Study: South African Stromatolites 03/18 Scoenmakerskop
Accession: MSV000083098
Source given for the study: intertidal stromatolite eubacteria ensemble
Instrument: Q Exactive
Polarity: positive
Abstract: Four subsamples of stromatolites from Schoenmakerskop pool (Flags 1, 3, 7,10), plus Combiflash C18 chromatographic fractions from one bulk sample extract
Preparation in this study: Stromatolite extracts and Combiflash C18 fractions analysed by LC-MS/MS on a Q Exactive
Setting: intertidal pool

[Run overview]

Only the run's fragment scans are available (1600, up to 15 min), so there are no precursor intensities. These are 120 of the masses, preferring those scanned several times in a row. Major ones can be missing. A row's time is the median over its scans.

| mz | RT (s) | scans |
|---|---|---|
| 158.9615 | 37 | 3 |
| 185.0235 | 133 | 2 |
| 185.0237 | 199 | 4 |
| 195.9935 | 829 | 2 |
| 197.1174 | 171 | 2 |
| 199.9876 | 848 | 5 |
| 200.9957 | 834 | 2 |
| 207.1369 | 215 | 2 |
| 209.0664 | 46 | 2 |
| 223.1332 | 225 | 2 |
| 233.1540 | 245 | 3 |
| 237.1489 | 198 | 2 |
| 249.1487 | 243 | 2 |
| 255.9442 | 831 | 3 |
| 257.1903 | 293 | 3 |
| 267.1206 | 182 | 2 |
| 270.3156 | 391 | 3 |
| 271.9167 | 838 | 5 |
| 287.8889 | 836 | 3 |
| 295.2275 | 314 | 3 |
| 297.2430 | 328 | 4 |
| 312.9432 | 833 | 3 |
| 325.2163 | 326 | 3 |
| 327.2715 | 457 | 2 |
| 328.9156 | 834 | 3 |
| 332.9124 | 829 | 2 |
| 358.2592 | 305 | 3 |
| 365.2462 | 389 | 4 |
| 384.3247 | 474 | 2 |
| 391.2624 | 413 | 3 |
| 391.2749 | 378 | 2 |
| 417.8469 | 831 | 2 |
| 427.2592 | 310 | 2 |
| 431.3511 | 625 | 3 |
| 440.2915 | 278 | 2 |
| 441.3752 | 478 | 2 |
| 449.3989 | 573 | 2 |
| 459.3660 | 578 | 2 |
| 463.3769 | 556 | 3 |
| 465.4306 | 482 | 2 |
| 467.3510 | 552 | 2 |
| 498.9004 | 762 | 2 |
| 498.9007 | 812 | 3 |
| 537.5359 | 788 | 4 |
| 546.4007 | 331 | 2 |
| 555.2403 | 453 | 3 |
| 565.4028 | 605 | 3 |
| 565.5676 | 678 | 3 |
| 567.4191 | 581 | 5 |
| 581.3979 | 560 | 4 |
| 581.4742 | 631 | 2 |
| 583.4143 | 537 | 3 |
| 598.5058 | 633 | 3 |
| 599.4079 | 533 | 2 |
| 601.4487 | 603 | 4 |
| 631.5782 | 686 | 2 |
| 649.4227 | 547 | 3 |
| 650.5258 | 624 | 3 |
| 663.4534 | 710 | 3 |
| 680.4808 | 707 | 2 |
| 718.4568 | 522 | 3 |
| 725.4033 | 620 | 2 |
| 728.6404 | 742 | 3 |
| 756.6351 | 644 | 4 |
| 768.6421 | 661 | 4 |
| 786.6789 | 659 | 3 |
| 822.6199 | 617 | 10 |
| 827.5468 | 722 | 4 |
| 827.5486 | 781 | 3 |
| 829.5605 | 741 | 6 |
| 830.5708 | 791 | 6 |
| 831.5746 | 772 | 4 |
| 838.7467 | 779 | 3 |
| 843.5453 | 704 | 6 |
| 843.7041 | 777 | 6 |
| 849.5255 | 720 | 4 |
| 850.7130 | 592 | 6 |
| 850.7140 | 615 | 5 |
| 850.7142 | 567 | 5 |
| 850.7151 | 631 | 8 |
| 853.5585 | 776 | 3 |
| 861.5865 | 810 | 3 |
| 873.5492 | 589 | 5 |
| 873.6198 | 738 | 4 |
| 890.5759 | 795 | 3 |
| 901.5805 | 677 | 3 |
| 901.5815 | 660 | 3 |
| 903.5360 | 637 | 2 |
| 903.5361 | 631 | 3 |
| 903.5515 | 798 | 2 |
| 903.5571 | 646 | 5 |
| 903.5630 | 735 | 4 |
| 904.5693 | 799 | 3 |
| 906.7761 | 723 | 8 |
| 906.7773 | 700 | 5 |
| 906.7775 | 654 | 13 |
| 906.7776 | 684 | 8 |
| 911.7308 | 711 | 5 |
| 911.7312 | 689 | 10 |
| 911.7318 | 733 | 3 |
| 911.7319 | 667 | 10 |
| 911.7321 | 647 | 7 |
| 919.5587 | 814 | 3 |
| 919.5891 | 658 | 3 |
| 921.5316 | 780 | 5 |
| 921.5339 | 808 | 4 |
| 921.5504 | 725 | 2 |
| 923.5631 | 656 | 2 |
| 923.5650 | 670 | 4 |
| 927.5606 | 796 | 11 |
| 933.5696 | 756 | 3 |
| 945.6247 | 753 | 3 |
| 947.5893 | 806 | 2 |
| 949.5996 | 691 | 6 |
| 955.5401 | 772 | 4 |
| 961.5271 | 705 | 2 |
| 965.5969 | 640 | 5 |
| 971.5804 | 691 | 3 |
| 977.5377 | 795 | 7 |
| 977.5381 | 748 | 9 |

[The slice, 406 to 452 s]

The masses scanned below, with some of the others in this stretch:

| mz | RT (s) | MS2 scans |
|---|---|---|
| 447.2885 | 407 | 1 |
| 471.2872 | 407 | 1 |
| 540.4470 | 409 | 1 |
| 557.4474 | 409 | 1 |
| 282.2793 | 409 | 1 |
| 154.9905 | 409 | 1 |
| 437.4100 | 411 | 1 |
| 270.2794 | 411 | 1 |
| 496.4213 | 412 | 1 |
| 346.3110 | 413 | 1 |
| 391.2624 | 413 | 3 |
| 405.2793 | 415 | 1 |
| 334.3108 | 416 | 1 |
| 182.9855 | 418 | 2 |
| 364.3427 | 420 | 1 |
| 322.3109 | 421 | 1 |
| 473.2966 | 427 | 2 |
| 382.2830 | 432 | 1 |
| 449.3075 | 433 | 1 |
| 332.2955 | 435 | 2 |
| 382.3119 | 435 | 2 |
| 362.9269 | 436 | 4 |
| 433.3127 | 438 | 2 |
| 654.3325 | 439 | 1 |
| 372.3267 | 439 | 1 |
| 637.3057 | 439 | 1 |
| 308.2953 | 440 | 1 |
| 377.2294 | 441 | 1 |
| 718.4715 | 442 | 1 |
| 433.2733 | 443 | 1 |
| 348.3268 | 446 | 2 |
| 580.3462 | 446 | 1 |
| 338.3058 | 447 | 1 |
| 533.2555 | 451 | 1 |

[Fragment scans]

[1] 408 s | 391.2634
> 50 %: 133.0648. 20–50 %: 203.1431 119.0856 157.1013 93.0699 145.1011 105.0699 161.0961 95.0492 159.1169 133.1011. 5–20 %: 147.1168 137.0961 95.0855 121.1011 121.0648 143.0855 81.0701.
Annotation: Ion formula probably C27H35O2+.
Candidates for C27H34O2 [M+H]+, with the chance of each: CC(C=CC=O)=CC=CC=C(C)C=CC=C(C)C=CC1=C(C)C(=O)CCC1(C)C (in silico) (21%); not listed (79%)
Fragment ions: m/z 81.0701 C6H9+; m/z 93.0699 C7H9+; m/z 95.0492 C6H7O+; m/z 95.0855 C7H11+; m/z 105.0699 C8H9+; m/z 119.0856 C9H11+; m/z 121.0648 C8H9O+; m/z 121.1011 C9H13+; m/z 133.0648 C9H9O+; m/z 133.1011 C10H13+; m/z 137.0961 C9H13O+; m/z 143.0855 C11H11+; m/z 145.1011 C11H13+; m/z 147.1168 C11H15+; m/z 157.1013 C12H13+; m/z 159.1169 C12H15+; m/z 161.0961 C11H13O+; m/z 203.1431 C14H19O+

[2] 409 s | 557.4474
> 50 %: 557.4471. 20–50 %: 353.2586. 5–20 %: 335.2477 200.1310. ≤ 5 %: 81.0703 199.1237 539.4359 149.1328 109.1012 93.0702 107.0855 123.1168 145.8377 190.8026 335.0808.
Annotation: Ion formula probably C38H57N2O+. Class: Prenol lipids.
Fragment ions: m/z 81.0703 C6H9+; m/z 93.0702 C7H9+; m/z 107.0855 C8H11+; m/z 109.1012 C8H13+; m/z 123.1168 C9H15+; m/z 149.1328 C11H17+; m/z 199.1237 C13H15N2+; m/z 200.1310 C13H16N2+•; m/z 335.2477 C23H31N2+; m/z 353.2586 C23H33N2O+; m/z 539.4359 C38H55N2+; m/z 557.4471 C38H57N2O+ precursor

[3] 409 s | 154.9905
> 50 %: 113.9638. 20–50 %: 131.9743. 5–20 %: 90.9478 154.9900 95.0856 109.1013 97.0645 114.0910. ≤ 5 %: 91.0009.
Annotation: Probably not a sample metabolite as such: iron adduct ion, FeC4H7N2O+.

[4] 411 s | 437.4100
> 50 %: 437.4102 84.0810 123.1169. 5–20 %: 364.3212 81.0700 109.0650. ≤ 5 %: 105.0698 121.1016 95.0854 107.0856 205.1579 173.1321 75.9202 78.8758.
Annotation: Ion C27H53N2O2+, likely [M+H]+ of C27H52N2O2; structure open.
Candidates for C27H52N2O2 [M+H]+, with the chance of each: CCCCCCCCCCCCCCCCC(=O)C(=O)NC1CC(C)(C)NC(C)(C)C1 (in silico) (13%); CCCCCCC(O)CC=CCCCCCCCC(=O)NC1CC(C)(C)NC(C)(C)C1 (in silico) (7%); not listed (80%)
Fragment ions: m/z 81.0700 C6H9+; m/z 84.0810 C5H10N+; m/z 95.0854 C7H11+; m/z 105.0698 C8H9+; m/z 107.0856 C8H11+; m/z 109.0650 C7H9O+; m/z 121.1016 C9H13+; m/z 123.1169 C9H15+; m/z 173.1321 C13H17+; m/z 364.3212 C23H42NO2+; m/z 437.4102 C27H53N2O2+ precursor

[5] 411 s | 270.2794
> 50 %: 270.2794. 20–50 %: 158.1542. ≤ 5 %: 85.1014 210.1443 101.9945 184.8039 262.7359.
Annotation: Composition C17H36NO+; not identified further.
Fragment ions: m/z 85.1014 C6H13+; m/z 158.1542 C9H20NO+; m/z 270.2794 C17H36NO+ precursor

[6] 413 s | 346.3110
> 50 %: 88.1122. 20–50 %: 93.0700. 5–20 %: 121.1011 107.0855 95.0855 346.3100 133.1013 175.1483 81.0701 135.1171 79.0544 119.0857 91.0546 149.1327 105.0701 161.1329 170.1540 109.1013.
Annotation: [M+H]+ of C23H39NO; a weak lead is N-pentyloctadeca-6,9,12,15-tetraenamide, CCC=CCC=CCC=CCC=CCCCCC(=O)NCCCCC or something close to it.
Fragment ions: m/z 79.0544 C6H7+; m/z 81.0701 C6H9+; m/z 88.1122 C5H14N+; m/z 91.0546 C7H7+; m/z 93.0700 C7H9+; m/z 95.0855 C7H11+; m/z 105.0701 C8H9+; m/z 107.0855 C8H11+; m/z 109.1013 C8H13+; m/z 119.0857 C9H11+; m/z 121.1011 C9H13+; m/z 133.1013 C10H13+; m/z 135.1171 C10H15+; m/z 149.1327 C11H17+; m/z 161.1329 C12H17+; m/z 170.1540 C10H20NO+; m/z 175.1483 C13H19+; m/z 346.3100 C23H40NO+ precursor

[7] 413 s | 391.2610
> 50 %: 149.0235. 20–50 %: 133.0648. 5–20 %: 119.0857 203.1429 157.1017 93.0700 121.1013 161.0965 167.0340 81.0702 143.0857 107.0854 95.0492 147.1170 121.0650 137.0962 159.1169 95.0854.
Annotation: Ion formula probably C27H35O2+.
Candidates for C27H34O2 [M+H]+, with the chance of each: CC(C=CC=O)=CC=CC=C(C)C=CC=C(C)C=CC1=C(C)C(=O)CCC1(C)C (in silico) (21%); not listed (79%)
Fragment ions: m/z 81.0702 C6H9+; m/z 93.0700 C7H9+; m/z 95.0492 C6H7O+; m/z 95.0854 C7H11+; m/z 107.0854 C8H11+; m/z 119.0857 C9H11+; m/z 121.0650 C8H9O+; m/z 121.1013 C9H13+; m/z 133.0648 C9H9O+; m/z 137.0962 C9H13O+; m/z 143.0857 C11H11+; m/z 147.1170 C11H15+; m/z 157.1017 C12H13+; m/z 159.1169 C12H15+; m/z 161.0965 C11H13O+; m/z 203.1429 C14H19O+

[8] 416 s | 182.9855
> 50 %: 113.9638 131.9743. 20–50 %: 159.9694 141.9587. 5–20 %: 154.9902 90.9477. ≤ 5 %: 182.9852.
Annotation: Reads as inorganic or metal-containing ion.

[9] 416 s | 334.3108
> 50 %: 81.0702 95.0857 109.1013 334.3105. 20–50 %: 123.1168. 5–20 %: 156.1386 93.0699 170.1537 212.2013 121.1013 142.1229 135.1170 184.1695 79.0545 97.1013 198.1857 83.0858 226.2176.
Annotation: Composition C22H40NO+; not identified further.
Fragment ions: m/z 79.0545 C6H7+; m/z 81.0702 C6H9+; m/z 83.0858 C6H11+; m/z 93.0699 C7H9+; m/z 95.0857 C7H11+; m/z 97.1013 C7H13+; m/z 109.1013 C8H13+; m/z 121.1013 C9H13+; m/z 123.1168 C9H15+; m/z 135.1170 C10H15+; m/z 142.1229 C8H16NO+; m/z 156.1386 C9H18NO+; m/z 170.1537 C10H20NO+; m/z 184.1695 C11H22NO+; m/z 198.1857 C12H24NO+; m/z 212.2013 C13H26NO+; m/z 226.2176 C14H28NO+; m/z 334.3105 C22H40NO+ precursor

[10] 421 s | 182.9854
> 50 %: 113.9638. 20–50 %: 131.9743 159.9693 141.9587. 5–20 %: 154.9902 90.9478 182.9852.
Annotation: Reads as inorganic or metal-containing ion.

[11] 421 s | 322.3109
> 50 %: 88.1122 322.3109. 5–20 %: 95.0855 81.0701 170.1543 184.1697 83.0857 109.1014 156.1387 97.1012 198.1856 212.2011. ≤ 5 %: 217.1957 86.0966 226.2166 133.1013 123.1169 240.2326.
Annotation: Ion C21H40NO+, likely [M+H]+ of C21H39NO; structure open. Class: Fatty Acyls.
Candidates for C21H39NO [M+H]+, with the chance of each: CCCCCC=CCC=CCCCCCC(=O)NCCCCC (in silico) (11%); not listed (89%)
Fragment ions: m/z 81.0701 C6H9+; m/z 83.0857 C6H11+; m/z 86.0966 C5H12N+; m/z 88.1122 C5H14N+; m/z 95.0855 C7H11+; m/z 97.1012 C7H13+; m/z 109.1014 C8H13+; m/z 156.1387 C9H18NO+; m/z 170.1543 C10H20NO+; m/z 184.1697 C11H22NO+; m/z 198.1856 C12H24NO+; m/z 212.2011 C13H26NO+; m/z 322.3109 C21H40NO+ precursor

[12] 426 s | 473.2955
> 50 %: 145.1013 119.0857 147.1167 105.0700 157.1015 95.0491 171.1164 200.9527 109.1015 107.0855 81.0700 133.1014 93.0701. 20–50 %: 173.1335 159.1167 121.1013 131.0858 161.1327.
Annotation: Tentative formulas, best first: C21H45O11+, score 0.49. Low-mass fragments fit 171.1164 C13H15+, 161.1327 C12H17+, 159.1167 C12H15+, 157.1015 C12H13+, 147.1167 C11H15+, 145.1013 C11H13+, 133.1014 C10H13+, 131.0858 C10H11+, 121.1013 C9H13+, 119.0857 C9H11+, 109.1015 C8H13+, 107.0855 C8H11+, 105.0700 C8H9+, 95.0491 C6H7O+, 93.0701 C7H9+, 81.0700 C6H9+.

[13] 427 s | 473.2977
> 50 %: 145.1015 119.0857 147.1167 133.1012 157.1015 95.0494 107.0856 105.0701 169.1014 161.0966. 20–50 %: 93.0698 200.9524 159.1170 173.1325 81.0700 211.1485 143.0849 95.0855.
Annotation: Tentative formulas, best first: C22H41N4O7+, score 0.08. Low-mass fragments fit 173.1325 C13H17+, 169.1014 C13H13+, 159.1170 C12H15+, 157.1015 C12H13+, 147.1167 C11H15+, 145.1015 C11H13+, 143.0849 C11H11+, 133.1012 C10H13+, 119.0857 C9H11+, 107.0856 C8H11+, 105.0701 C8H9+, 95.0855 C7H11+, 95.0494 C6H7O+, 93.0698 C7H9+, 81.0700 C6H9+.

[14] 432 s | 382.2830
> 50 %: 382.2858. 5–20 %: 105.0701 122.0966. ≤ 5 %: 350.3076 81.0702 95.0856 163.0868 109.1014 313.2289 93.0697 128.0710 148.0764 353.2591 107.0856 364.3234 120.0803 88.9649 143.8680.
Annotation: Low-mass fragments fit 128.0710 C6H10NO2+, 122.0966 C8H12N+, 109.1014 C8H13+, 107.0856 C8H11+, 105.0701 C8H9+, 95.0856 C7H11+, 93.0697 C7H9+, 81.0702 C6H9+.

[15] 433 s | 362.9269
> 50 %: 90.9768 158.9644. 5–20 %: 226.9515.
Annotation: Reads as salt cluster ion.

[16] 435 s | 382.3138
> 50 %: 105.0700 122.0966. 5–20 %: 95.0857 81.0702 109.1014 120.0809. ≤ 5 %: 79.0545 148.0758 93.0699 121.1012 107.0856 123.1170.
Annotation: Tentative formulas, best first: C23H44NOS+, score 0.17. Low-mass fragments fit 122.0966 C8H12N+, 120.0809 C8H10N+, 109.1014 C8H13+, 105.0700 C8H9+, 95.0857 C7H11+, 81.0702 C6H9+.

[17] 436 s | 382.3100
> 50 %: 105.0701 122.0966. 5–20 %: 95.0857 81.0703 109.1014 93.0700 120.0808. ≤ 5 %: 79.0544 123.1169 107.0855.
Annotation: Ion C26H40NO+, likely [M+H]+ of C26H39NO; structure open. Class: Fatty Acyls.
Fragment ions: m/z 79.0544 C6H7+; m/z 81.0703 C6H9+; m/z 93.0700 C7H9+; m/z 95.0857 C7H11+; m/z 105.0701 C8H9+; m/z 109.1014 C8H13+; m/z 120.0808 C8H10N+; m/z 122.0966 C8H12N+

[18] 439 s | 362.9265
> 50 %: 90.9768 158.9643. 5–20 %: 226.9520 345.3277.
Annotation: Reads as salt cluster ion.

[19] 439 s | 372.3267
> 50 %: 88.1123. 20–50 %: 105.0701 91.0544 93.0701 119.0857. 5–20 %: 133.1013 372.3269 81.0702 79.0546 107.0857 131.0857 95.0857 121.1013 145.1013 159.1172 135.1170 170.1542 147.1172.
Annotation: Composition C25H42NO+; not identified further. Class: Fatty Acyls.
Candidates, with the chance of each: amylamine-C20:5, CCC=CCC=CCC=CCC=CCC=CCCCC(=O)NCCCCC as [M+H]+ (7%); CCCCCNC(=O)CCCC=CCC=CCC=CC=CC(O)CCCCC as [M+H-H2O]+ (in silico) (6%); not listed (87%)
Fragment ions: m/z 79.0546 C6H7+; m/z 81.0702 C6H9+; m/z 88.1123 C5H14N+; m/z 91.0544 C7H7+; m/z 93.0701 C7H9+; m/z 95.0857 C7H11+; m/z 105.0701 C8H9+; m/z 107.0857 C8H11+; m/z 119.0857 C9H11+; m/z 121.1013 C9H13+; m/z 131.0857 C10H11+; m/z 133.1013 C10H13+; m/z 135.1170 C10H15+; m/z 145.1013 C11H13+; m/z 147.1172 C11H15+; m/z 159.1172 C12H15+; m/z 170.1542 C10H20NO+; m/z 372.3269 C25H42NO+ precursor

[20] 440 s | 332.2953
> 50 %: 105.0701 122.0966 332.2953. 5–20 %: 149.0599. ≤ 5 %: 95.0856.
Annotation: Composition C22H38NO+; not identified further. Class: Fatty Acyls.
Fragment ions: m/z 105.0701 C8H9+; m/z 122.0966 C8H12N+; m/z 332.2953 C22H38NO+ precursor

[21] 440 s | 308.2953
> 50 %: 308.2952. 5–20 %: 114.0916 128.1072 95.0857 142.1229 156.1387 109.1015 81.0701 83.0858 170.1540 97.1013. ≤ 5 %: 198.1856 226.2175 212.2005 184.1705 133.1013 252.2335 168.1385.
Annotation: Ion C20H38NO+, likely [M+H]+ of C20H37NO; structure open. Class: Fatty Acyls.
Fragment ions: m/z 81.0701 C6H9+; m/z 83.0858 C6H11+; m/z 95.0857 C7H11+; m/z 97.1013 C7H13+; m/z 109.1015 C8H13+; m/z 114.0916 C6H12NO+; m/z 128.1072 C7H14NO+; m/z 133.1013 C10H13+; m/z 142.1229 C8H16NO+; m/z 156.1387 C9H18NO+; m/z 168.1385 C10H18NO+; m/z 170.1540 C10H20NO+; m/z 184.1705 C11H22NO+; m/z 198.1856 C12H24NO+; m/z 212.2005 C13H26NO+; m/z 226.2175 C14H28NO+; m/z 252.2335 C16H30NO+; m/z 308.2952 C20H38NO+ precursor

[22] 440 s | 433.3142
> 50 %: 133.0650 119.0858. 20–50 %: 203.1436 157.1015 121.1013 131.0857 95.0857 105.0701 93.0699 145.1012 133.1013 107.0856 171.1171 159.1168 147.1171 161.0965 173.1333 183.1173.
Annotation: Tentative formulas, best first: C27H45O2S+, score 0.51. Assuming C27H45O2S+: assigned product ions: 203.1436 C14H19O+, 183.1173 C14H15+, 173.1333 C13H17+, 171.1171 C13H15+, 161.0965 C11H13O+, 159.1168 C12H15+, 157.1015 C12H13+, 147.1171 C11H15+, 145.1012 C11H13+, 133.1013 C10H13+, 133.0650 C9H9O+, 131.0857 C10H11+, 121.1013 C9H13+, 119.0858 C9H11+, 107.0856 C8H11+, 105.0701 C8H9+, 95.0857 C7H11+, 93.0699 C7H9+.

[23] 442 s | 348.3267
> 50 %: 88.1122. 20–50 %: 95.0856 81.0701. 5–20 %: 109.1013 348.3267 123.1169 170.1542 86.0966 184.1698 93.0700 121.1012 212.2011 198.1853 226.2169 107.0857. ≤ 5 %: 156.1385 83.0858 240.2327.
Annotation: Composition C23H42NO+; not identified further. Class: Fatty Acyls.
Fragment ions: m/z 81.0701 C6H9+; m/z 83.0858 C6H11+; m/z 86.0966 C5H12N+; m/z 88.1122 C5H14N+; m/z 93.0700 C7H9+; m/z 95.0856 C7H11+; m/z 107.0857 C8H11+; m/z 109.1013 C8H13+; m/z 121.1012 C9H13+; m/z 123.1169 C9H15+; m/z 156.1385 C9H18NO+; m/z 170.1542 C10H20NO+; m/z 184.1698 C11H22NO+; m/z 198.1853 C12H24NO+; m/z 212.2011 C13H26NO+; m/z 226.2169 C14H28NO+; m/z 240.2327 C15H30NO+; m/z 348.3267 C23H42NO+ precursor

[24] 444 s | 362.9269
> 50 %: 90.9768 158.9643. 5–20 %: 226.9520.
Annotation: Reads as salt cluster ion.

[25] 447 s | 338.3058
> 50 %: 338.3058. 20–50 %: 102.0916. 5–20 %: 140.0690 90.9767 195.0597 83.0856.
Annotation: Composition C21H40NO2+; not identified further.
Candidates for C21H39NO2 [M+H]+, with the chance of each: CN(CC1CCOC2(CCC(C(C)(C)C)CC2)O1)C1CCCCC1 (24%); CN(CC(O)CCOC1CC2CCC1(C)C2(C)C)C1CCCCC1 (9%); CN(CCC1COC2(CCC(C(C)(C)C)CC2)O1)C1CCCCC1 (7%); not listed (60%)
Fragment ions: m/z 83.0856 C6H11+; m/z 102.0916 C5H12NO+; m/z 338.3058 C21H40NO2+ precursor

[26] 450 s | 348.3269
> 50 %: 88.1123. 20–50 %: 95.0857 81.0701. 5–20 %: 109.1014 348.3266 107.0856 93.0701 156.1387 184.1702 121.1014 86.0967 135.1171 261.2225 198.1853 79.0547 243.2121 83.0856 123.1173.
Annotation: Composition C23H42NO+; not identified further. Class: Fatty Acyls.
Fragment ions: m/z 79.0547 C6H7+; m/z 81.0701 C6H9+; m/z 83.0856 C6H11+; m/z 86.0967 C5H12N+; m/z 88.1123 C5H14N+; m/z 93.0701 C7H9+; m/z 95.0857 C7H11+; m/z 107.0856 C8H11+; m/z 109.1014 C8H13+; m/z 121.1014 C9H13+; m/z 123.1173 C9H15+; m/z 135.1171 C10H15+; m/z 156.1387 C9H18NO+; m/z 184.1702 C11H22NO+; m/z 198.1853 C12H24NO+; m/z 261.2225 C18H29O+; m/z 348.3266 C23H42NO+ precursor

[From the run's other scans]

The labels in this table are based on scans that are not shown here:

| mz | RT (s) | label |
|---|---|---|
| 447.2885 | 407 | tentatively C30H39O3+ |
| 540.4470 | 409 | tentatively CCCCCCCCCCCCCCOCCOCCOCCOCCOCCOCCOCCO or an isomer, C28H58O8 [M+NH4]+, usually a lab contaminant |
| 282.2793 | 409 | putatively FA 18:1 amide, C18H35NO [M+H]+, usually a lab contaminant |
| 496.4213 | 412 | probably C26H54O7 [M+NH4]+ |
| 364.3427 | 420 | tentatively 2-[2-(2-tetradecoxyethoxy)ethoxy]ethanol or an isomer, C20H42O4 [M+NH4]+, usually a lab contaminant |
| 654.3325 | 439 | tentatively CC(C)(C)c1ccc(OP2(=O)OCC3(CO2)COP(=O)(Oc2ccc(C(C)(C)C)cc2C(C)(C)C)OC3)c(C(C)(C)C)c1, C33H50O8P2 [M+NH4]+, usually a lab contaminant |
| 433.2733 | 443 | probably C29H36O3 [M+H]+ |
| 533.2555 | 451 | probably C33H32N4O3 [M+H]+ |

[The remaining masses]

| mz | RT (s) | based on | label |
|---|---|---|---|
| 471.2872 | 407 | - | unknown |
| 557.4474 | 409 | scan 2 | tentatively C38H57N2O+ |
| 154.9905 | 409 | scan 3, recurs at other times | probably an iron adduct ion (perhaps background, or a peak's tail) |
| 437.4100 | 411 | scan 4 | probably C27H52N2O2 [M+H]+ |
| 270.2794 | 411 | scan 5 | C17H36NO+ |
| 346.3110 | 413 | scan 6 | tentatively N-pentyloctadeca-6,9,12,15-tetraenamide or an isomer, C23H39NO [M+H]+ |
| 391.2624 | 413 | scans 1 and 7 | tentatively C27H35O2+ |
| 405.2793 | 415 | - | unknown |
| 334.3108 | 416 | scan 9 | C22H40NO+ |
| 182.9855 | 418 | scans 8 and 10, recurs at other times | probably an inorganic or metal-containing ion (perhaps background, or a peak's tail) |
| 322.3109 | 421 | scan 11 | probably C21H39NO [M+H]+ |
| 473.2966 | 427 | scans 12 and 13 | unknown |
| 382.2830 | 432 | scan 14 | unknown |
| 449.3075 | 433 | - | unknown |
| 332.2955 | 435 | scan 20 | C22H38NO+ |
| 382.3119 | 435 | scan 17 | probably C26H39NO [M+H]+ |
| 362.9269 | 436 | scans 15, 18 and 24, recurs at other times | probably a salt cluster ion (perhaps background, or a peak's tail) |
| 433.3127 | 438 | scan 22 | unknown |
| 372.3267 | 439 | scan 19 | C25H42NO+ |
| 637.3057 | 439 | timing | probably [M+H]+ of the molecule that gives 654.3325 (C33H50O8P2), usually a lab contaminant |
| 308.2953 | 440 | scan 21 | probably C20H37NO [M+H]+ |
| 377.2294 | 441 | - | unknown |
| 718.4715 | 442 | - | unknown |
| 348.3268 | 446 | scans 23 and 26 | C23H42NO+ |
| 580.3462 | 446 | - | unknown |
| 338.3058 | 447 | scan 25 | C21H40NO2+ |

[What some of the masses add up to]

- At 439 s, 2 masses probably come from one molecule, tentatively CC(C)(C)c1ccc(OP2(=O)OCC3(CO2)COP(=O)(Oc2ccc(C(C)(C)C)cc2C(C)(C)C)OC3)c(C(C)(C)C)c1 (C33H50O8P2), usually a lab contaminant: 654.3325 [M+NH4]+ and 637.3057 [M+H]+.